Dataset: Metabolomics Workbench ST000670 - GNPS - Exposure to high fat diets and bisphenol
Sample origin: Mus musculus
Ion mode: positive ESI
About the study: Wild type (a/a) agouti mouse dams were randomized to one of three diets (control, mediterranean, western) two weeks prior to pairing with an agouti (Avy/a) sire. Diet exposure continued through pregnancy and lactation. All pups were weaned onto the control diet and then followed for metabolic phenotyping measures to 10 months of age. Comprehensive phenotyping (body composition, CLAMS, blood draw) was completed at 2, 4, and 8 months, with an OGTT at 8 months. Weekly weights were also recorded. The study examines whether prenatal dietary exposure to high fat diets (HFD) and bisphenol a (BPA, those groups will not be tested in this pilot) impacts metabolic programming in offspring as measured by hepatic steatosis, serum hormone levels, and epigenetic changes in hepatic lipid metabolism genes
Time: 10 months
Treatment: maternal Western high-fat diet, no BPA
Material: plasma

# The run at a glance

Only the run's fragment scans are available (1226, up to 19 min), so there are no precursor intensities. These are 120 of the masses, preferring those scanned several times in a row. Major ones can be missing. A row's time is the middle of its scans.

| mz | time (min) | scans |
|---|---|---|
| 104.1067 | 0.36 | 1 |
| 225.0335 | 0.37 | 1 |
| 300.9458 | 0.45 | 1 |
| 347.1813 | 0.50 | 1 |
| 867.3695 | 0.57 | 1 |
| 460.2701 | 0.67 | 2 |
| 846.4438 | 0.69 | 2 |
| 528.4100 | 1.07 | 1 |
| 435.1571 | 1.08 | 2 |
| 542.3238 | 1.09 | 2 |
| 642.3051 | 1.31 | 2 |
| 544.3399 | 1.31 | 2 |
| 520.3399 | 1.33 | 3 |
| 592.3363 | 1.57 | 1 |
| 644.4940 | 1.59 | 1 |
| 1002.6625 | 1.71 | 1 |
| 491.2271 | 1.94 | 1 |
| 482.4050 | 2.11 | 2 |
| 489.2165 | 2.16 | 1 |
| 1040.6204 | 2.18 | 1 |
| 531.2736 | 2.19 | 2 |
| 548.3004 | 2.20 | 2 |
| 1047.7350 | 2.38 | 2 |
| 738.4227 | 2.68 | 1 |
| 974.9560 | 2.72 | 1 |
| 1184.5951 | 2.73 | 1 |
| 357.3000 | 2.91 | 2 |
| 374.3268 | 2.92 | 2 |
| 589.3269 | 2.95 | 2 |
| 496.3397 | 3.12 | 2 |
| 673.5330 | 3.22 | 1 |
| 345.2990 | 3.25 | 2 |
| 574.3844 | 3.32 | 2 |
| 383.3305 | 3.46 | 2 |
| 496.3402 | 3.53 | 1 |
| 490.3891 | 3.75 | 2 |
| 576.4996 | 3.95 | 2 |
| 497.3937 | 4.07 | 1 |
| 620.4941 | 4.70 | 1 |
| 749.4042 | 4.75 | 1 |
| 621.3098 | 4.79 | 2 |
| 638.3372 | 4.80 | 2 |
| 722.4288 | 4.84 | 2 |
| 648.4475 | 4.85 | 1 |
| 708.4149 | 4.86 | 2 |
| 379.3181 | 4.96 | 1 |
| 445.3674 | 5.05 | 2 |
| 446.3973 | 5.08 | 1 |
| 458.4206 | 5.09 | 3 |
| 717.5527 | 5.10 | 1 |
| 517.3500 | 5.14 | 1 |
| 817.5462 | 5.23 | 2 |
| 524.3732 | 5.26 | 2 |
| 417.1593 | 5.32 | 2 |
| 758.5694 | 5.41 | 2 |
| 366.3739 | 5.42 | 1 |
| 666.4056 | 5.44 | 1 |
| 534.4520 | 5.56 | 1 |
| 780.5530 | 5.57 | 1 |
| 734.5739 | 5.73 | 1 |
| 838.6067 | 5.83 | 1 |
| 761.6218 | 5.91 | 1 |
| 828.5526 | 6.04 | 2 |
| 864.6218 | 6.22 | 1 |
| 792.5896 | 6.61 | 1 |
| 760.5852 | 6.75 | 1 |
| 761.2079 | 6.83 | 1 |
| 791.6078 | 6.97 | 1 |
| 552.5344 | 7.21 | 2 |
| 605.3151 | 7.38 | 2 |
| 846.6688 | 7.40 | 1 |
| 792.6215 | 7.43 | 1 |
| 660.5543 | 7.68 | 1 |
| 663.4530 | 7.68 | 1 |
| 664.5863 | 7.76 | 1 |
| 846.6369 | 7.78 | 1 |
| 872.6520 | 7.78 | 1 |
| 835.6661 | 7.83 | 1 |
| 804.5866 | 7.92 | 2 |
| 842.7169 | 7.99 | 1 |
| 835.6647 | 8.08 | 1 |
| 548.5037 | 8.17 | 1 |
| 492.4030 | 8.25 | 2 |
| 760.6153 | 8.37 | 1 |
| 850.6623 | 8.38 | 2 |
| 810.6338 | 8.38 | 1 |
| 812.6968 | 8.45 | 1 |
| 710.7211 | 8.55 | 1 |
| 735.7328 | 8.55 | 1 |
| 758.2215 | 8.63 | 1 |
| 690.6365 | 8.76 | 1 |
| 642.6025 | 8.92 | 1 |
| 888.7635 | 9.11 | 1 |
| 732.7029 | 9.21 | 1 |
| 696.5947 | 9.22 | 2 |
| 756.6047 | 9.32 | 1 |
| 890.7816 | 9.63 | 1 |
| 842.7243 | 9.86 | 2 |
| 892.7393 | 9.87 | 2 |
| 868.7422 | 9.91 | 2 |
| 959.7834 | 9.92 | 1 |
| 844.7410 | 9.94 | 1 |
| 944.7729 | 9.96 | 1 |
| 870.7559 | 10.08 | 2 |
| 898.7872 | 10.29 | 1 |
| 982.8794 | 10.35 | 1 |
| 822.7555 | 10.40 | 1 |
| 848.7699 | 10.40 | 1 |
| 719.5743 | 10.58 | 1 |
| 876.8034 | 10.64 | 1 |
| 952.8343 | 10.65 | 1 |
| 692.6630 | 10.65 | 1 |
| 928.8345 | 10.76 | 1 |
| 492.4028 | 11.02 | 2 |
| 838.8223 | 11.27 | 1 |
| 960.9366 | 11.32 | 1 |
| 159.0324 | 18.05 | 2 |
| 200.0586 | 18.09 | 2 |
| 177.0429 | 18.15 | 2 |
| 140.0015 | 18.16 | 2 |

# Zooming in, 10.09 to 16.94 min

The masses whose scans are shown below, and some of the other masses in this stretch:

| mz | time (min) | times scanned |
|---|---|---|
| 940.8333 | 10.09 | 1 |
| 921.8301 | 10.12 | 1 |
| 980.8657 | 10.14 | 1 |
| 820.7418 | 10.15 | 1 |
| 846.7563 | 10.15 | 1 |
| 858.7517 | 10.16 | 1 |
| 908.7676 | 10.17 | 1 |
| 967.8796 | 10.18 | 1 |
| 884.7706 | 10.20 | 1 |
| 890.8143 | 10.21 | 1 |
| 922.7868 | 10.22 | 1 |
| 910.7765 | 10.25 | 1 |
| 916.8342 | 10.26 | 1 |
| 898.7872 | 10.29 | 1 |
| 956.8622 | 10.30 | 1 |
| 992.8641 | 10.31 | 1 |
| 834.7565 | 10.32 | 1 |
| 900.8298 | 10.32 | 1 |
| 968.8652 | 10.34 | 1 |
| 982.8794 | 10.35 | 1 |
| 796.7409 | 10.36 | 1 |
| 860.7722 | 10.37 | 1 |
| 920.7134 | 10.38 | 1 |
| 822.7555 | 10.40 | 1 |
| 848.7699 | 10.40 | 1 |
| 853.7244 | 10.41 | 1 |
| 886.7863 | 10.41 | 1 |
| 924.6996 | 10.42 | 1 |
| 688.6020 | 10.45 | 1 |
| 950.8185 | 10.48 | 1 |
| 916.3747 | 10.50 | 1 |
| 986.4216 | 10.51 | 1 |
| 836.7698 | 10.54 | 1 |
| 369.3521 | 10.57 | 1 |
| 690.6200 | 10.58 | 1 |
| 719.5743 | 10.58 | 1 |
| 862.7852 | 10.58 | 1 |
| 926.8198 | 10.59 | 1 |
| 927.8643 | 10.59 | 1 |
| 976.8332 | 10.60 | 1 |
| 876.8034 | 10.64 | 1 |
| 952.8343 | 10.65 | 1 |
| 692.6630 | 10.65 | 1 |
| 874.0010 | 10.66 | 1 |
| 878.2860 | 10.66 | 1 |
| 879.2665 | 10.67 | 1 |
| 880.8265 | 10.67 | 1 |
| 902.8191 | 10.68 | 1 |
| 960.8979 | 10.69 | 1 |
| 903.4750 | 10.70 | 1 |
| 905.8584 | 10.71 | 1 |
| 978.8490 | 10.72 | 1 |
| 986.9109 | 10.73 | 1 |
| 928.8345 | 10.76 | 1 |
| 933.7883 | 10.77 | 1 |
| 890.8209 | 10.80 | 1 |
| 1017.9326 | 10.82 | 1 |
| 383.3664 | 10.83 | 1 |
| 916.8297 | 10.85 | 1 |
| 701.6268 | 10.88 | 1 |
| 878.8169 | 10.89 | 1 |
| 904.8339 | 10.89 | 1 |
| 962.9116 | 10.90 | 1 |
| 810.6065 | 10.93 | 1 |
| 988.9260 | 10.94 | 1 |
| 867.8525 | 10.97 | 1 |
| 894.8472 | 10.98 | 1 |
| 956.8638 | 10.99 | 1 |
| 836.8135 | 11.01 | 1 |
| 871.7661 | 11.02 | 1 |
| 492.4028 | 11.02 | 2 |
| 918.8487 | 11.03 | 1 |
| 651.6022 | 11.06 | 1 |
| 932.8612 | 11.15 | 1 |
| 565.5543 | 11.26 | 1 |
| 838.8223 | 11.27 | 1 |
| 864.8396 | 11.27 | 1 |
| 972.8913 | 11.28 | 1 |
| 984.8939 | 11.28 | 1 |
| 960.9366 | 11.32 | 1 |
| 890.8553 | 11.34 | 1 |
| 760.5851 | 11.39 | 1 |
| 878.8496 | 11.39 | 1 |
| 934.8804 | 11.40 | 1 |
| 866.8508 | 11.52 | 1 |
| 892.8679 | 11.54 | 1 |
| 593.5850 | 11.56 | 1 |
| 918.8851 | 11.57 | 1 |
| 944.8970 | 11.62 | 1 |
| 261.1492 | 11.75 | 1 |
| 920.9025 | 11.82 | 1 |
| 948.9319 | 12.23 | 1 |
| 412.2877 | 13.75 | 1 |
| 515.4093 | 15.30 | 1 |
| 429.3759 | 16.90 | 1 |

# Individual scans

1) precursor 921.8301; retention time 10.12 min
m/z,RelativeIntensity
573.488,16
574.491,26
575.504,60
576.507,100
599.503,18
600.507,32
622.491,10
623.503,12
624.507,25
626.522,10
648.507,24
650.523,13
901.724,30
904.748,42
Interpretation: Best ion formula, uncertain: C61H109O5+.

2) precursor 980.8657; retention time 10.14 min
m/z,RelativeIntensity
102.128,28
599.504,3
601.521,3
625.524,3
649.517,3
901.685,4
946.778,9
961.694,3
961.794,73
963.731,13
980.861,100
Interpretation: Best ion formula, uncertain: C63H114NO6+.

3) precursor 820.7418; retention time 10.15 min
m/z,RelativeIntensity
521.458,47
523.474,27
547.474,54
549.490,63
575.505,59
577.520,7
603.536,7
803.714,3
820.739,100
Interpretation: Level 3: TG 48:2 | C51H94O6 | [M+NH4]+.

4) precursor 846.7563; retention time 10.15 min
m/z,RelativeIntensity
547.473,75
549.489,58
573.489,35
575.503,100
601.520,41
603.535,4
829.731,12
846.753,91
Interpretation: Level 3: TG 50:3 | C53H96O6 | [M+NH4]+. Only the total of carbons and double bonds is known.

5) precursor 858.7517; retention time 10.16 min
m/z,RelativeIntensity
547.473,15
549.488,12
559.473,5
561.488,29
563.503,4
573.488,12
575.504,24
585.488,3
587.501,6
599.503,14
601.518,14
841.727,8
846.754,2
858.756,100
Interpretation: Level 3: TG 51:4 | C54H96O6 | [M+NH4]+.

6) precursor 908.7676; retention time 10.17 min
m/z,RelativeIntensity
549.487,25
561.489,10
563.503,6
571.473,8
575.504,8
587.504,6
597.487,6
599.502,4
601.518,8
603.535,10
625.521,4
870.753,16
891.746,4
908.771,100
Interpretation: Best ion formula, uncertain: C58H102NO6+. Confidence 0.70.

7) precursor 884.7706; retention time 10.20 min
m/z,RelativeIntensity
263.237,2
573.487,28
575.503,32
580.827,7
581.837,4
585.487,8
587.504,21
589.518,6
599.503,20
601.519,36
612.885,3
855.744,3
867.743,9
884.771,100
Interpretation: [M+NH4]+ of TG 53:5, C56H98O6 (rule-based lipid annotation).

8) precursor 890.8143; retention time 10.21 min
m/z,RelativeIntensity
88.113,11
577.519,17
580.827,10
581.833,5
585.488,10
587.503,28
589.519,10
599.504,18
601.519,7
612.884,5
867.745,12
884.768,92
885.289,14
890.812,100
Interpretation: Ion formula C56H108NO6+; adduct and structure open. This scan alone may not settle the call. Some main peaks are unassigned, so the spectrum may be mixed.

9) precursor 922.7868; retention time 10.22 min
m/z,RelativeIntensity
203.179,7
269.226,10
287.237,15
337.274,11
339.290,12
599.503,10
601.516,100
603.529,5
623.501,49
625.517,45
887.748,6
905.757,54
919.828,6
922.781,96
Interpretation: [M+NH4]+ of TG 56:7, C59H100O6 (rule-based lipid annotation). Sum composition; the individual chains are not resolved.

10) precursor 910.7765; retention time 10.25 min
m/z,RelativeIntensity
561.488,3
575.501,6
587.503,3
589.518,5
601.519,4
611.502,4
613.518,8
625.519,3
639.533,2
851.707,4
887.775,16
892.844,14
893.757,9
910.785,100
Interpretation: Best ion formula, uncertain: C58H102NO6+. What was isolated is the M+2 isotope of that ion. Confidence 0.65.

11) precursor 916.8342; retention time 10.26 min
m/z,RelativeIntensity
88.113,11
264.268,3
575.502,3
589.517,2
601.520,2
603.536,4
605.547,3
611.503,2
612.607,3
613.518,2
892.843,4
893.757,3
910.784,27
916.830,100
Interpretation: Best ion formula, uncertain: C58H110NO6+.

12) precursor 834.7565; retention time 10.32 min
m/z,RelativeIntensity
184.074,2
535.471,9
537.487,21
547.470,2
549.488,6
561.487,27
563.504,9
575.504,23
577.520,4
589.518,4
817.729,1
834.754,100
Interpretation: Level 3: TG 49:2 | C52H96O6 | [M+NH4]+.

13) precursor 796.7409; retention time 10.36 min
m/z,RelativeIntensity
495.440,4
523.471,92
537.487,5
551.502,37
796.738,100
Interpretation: Lipid: TG 46:0 (C49H94O6, [M+NH4]+).

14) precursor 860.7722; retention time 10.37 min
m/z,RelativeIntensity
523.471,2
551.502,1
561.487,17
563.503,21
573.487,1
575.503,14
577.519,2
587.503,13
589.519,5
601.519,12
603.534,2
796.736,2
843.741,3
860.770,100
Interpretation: Level 3: TG 51:3 | C54H98O6 | [M+NH4]+.

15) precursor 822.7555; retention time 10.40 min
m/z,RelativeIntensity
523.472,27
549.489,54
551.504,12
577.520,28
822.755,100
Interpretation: Level 3: TG 48:1 | C51H96O6 | [M+NH4]+. Sum composition; the individual chains are not resolved.

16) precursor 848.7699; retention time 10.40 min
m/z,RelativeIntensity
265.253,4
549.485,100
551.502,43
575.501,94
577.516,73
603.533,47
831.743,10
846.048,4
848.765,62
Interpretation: Lipid: TG 50:2 (C53H98O6, [M+NH4]+).

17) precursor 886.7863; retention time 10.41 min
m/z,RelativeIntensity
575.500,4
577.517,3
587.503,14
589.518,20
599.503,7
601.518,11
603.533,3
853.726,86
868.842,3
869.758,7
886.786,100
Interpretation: [M+NH4]+ of TG 53:4, C56H100O6 (rule-based lipid annotation). Only the total of carbons and double bonds is known.

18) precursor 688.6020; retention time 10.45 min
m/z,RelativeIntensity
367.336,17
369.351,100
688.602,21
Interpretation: Lipid: CE 20:5 (C47H74O2, [M+NH4]+).

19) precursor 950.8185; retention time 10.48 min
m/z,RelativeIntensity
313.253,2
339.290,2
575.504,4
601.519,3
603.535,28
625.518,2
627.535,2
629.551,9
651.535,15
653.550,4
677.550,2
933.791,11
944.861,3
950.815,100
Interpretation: [M+NH4]+ of TG 58:7, C61H104O6 (rule-based lipid annotation).

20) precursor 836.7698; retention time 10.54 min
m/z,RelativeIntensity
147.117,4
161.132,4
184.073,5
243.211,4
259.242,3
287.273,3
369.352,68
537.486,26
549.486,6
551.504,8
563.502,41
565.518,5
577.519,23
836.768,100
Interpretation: Lipid: TG 49:1 (C52H98O6, [M+NH4]+).

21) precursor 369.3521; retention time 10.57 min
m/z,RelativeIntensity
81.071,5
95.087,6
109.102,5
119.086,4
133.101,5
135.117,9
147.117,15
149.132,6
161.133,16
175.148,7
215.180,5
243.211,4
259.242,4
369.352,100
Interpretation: Ion formula C27H45+; adduct and structure open. Confidence 1.00. Likely class: Steroids and steroid derivatives. May be an in-source fragment.

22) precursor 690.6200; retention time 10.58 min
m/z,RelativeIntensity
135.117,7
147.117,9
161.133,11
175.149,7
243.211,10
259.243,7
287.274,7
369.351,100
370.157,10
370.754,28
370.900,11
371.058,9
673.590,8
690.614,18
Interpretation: [M+NH4]+ of CE 20:4, C47H76O2 (rule-based lipid annotation). Double-bond position and branching are not determined.

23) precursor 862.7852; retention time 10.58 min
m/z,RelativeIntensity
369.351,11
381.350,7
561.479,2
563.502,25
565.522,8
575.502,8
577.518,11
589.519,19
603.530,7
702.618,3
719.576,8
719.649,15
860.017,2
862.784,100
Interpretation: Level 3: TG 51:2 | C54H100O6 | [M+NH4]+.

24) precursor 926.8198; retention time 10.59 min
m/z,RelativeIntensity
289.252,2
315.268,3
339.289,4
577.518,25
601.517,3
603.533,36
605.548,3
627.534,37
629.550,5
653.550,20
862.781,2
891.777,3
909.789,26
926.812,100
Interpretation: [M+NH4]+ of TG 56:5, C59H104O6 (rule-based lipid annotation).

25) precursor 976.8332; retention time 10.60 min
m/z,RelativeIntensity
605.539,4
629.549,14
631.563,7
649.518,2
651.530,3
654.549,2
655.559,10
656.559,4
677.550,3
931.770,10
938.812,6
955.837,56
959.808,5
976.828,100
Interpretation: triacylglycerol; TG 60:8; C63H106O6; [M+NH4]+.

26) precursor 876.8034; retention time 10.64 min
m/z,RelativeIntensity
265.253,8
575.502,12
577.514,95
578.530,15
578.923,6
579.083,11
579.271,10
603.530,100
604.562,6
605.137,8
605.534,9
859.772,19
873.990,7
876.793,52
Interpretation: triacylglycerol; TG 52:2; C55H102O6; [M+NH4]+. Sum composition; the individual chains are not resolved.

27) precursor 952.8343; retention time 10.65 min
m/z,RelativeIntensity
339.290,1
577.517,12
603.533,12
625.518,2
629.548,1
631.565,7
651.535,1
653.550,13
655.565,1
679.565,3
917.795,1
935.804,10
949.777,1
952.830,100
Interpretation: Lipid: TG 58:6 (C61H106O6, [M+NH4]+).

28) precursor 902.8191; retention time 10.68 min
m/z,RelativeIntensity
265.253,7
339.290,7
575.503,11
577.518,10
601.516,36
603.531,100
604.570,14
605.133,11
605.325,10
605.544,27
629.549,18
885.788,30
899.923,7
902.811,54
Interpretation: Level 3: TG 54:3 | C57H104O6 | [M+NH4]+. Sum composition; the individual chains are not resolved.

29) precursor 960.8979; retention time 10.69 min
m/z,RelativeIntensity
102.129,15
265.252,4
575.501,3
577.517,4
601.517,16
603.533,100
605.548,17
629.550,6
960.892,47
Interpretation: Best ion formula, uncertain: C61H118NO6+.

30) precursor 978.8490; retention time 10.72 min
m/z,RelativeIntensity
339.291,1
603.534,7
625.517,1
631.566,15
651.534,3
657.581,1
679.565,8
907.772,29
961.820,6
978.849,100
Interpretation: [M+NH4]+ of TG 60:7, C63H108O6 (rule-based lipid annotation).

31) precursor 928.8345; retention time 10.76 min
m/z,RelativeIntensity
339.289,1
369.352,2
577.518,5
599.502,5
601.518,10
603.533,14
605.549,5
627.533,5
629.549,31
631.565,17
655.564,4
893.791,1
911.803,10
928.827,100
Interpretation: Level 3: TG 56:4 | C59H106O6 | [M+NH4]+.

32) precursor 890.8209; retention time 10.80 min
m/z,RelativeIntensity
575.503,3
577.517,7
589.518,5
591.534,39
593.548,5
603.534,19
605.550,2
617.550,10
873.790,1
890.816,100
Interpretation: Lipid: TG 53:2 (C56H104O6, [M+NH4]+).

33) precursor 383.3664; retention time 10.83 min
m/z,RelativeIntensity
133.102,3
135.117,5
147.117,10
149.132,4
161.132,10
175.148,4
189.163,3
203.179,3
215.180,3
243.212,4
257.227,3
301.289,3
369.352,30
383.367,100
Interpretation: Ion formula C28H47+; adduct and structure open. Confidence 0.97.
Ranked candidates for C28H48O [M+H-H2O]+: Campesterol, CC(C)C(C)CCC(C)C1CCC2C3CC=C4CC(O)CCC4(C)C3CCC12C: 0.08 | CCC(C)CCCC(C)C1CCC2C3CC=C4CC(O)CCC4(C)C3CCC12C: 0.04 | none of these: 0.88

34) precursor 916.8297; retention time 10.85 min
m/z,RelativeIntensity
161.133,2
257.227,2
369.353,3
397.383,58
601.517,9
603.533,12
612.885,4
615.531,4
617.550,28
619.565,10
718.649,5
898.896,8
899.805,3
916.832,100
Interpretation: [M+NH4]+ of TG 55:3, C58H106O6 (rule-based lipid annotation).

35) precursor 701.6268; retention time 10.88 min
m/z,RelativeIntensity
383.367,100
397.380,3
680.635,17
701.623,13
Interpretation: Ion C49H81O2+, likely [M+H]+ of C49H80O2; structure open. Confidence 0.92.
Ranked candidates for C49H80O2 [M+H]+: CCCCCC=CC=CC=CC=CCCCCCCCC(=O)OC1CCC2(C)C(=CCC3C2CCC2(C)C(C(C)CCC(C)C(C)C)CCC32)C1: 0.49 | none of these: 0.51

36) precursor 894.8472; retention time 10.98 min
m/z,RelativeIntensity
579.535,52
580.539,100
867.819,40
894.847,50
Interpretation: Best ion formula, uncertain: C56H112NO6+.

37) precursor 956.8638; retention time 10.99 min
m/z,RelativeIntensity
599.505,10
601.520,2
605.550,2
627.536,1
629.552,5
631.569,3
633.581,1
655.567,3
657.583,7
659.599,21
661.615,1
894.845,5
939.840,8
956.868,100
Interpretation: Ion formula C61H114NO6+; adduct and structure open. Confidence 1.00.

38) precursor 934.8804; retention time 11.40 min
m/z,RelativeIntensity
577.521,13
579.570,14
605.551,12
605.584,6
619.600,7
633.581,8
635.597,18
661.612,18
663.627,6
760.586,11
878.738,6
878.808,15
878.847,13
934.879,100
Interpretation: [M+NH4]+ of TG 56:1, C59H112O6 (rule-based lipid annotation).

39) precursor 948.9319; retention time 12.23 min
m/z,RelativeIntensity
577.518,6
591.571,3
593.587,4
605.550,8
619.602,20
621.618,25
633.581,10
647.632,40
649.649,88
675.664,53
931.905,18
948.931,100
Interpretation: Best ion formula, uncertain: C61H122NO5+.

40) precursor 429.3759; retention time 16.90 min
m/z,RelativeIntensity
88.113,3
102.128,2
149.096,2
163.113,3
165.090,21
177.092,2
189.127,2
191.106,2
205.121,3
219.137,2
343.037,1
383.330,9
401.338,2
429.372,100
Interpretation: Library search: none. No confident formula. Low-mass fragments fit 163.113 C11H15O+, 102.128 C6H16N+, 88.113 C5H14N+.

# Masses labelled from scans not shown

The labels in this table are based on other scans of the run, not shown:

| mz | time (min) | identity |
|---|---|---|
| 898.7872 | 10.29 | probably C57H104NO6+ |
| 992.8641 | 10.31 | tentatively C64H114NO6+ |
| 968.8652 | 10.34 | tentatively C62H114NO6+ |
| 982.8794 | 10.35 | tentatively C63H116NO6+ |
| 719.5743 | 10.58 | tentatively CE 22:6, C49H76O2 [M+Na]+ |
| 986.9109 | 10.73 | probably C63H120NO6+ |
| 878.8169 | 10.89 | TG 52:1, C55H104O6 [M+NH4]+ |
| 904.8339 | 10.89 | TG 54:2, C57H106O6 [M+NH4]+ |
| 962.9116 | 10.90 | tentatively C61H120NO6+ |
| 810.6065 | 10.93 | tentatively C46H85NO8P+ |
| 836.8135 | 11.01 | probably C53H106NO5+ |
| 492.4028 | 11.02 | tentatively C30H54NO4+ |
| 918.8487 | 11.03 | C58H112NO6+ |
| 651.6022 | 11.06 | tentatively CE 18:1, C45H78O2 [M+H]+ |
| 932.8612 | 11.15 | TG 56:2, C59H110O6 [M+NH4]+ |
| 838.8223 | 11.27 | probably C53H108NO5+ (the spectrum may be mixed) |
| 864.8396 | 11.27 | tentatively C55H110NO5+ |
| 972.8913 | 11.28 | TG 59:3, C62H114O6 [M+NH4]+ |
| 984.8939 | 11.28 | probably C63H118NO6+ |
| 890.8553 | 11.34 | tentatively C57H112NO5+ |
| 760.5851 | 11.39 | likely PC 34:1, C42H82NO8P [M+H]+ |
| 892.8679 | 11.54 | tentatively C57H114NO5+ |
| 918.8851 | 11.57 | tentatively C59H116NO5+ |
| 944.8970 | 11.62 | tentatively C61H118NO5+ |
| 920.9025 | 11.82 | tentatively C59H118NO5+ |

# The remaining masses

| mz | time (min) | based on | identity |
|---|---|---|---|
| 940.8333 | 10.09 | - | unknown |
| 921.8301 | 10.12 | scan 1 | tentatively C61H109O5+ |
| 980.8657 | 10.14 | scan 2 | tentatively C63H114NO6+ |
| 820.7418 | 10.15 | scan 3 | TG 48:2, C51H94O6 [M+NH4]+ |
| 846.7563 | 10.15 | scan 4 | TG 50:3, C53H96O6 [M+NH4]+ |
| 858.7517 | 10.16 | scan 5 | TG 51:4, C54H96O6 [M+NH4]+ |
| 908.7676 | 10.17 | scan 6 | tentatively C58H102NO6+ |
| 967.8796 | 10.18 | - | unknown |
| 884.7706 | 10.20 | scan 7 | TG 53:5, C56H98O6 [M+NH4]+ |
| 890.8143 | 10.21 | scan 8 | probably C56H108NO6+ (the spectrum may be mixed) |
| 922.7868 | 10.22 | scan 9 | TG 56:7, C59H100O6 [M+NH4]+ |
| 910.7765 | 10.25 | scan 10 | perhaps an isotope peak of C58H102NO6+ |
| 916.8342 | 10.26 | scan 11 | tentatively C58H110NO6+ |
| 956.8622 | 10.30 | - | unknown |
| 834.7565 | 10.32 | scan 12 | TG 49:2, C52H96O6 [M+NH4]+ |
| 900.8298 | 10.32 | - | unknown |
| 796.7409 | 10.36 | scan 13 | TG 46:0, C49H94O6 [M+NH4]+ |
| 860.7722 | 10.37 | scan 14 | TG 51:3, C54H98O6 [M+NH4]+ |
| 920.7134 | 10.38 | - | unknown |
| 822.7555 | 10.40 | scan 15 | TG 48:1, C51H96O6 [M+NH4]+ |
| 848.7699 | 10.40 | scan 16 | TG 50:2, C53H98O6 [M+NH4]+ |
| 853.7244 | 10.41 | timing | probably [M+Na]+ of the molecule that gives 848.7699 (TG 50:2) |
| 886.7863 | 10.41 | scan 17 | TG 53:4, C56H100O6 [M+NH4]+ |
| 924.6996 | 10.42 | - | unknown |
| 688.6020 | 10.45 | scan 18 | CE 20:5, C47H74O2 [M+NH4]+ |
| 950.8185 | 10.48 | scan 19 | TG 58:7, C61H104O6 [M+NH4]+ |
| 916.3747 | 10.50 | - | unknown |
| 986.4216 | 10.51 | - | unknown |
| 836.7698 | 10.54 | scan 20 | TG 49:1, C52H98O6 [M+NH4]+ |
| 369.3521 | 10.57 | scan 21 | C27H45+ |
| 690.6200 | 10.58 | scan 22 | CE 20:4, C47H76O2 [M+NH4]+ |
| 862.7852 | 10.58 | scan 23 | TG 51:2, C54H100O6 [M+NH4]+ |
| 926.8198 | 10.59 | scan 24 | TG 56:5, C59H104O6 [M+NH4]+ |
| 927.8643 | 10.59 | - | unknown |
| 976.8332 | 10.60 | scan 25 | TG 60:8, C63H106O6 [M+NH4]+ |
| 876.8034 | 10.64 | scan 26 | TG 52:2, C55H102O6 [M+NH4]+ |
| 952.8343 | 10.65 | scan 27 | TG 58:6, C61H106O6 [M+NH4]+ |
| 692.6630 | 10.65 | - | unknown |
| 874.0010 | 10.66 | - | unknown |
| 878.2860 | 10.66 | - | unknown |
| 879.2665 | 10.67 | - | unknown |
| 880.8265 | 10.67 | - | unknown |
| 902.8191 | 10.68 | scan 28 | TG 54:3, C57H104O6 [M+NH4]+ |
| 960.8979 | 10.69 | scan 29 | tentatively C61H118NO6+ |
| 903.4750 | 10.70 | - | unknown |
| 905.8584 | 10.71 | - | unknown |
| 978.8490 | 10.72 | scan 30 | TG 60:7, C63H108O6 [M+NH4]+ |
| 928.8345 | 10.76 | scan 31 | TG 56:4, C59H106O6 [M+NH4]+ |
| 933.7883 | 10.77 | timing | probably [M+Na]+ of the molecule that gives 928.8345 (TG 56:4) |
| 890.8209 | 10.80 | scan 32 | TG 53:2, C56H104O6 [M+NH4]+ |
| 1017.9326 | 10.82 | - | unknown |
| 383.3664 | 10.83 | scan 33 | C28H47+ |
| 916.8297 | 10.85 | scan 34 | TG 55:3, C58H106O6 [M+NH4]+ |
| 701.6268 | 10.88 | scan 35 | probably C49H80O2 [M+H]+ |
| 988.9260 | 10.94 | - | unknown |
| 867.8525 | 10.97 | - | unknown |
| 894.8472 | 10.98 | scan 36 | tentatively C56H112NO6+ |
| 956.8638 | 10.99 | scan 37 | C61H114NO6+ |
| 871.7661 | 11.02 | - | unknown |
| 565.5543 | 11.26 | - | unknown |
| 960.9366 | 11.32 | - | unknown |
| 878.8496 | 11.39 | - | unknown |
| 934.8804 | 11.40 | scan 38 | TG 56:1, C59H112O6 [M+NH4]+ |
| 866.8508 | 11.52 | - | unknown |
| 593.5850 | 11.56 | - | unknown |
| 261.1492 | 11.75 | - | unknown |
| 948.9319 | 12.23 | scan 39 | tentatively C61H122NO5+ |
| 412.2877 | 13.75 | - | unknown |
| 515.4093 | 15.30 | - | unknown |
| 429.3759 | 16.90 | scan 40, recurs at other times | unknown (perhaps background, or a peak's tail) |

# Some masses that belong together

- At 10.40 min, 2 masses probably come from one molecule, TG 50:2 (C53H98O6): 848.7699 [M+NH4]+ and 853.7244 [M+Na]+.
- At 10.76 min, 2 masses probably come from one molecule, TG 56:4 (C59H106O6): 928.8345 [M+NH4]+ and 933.7883 [M+Na]+.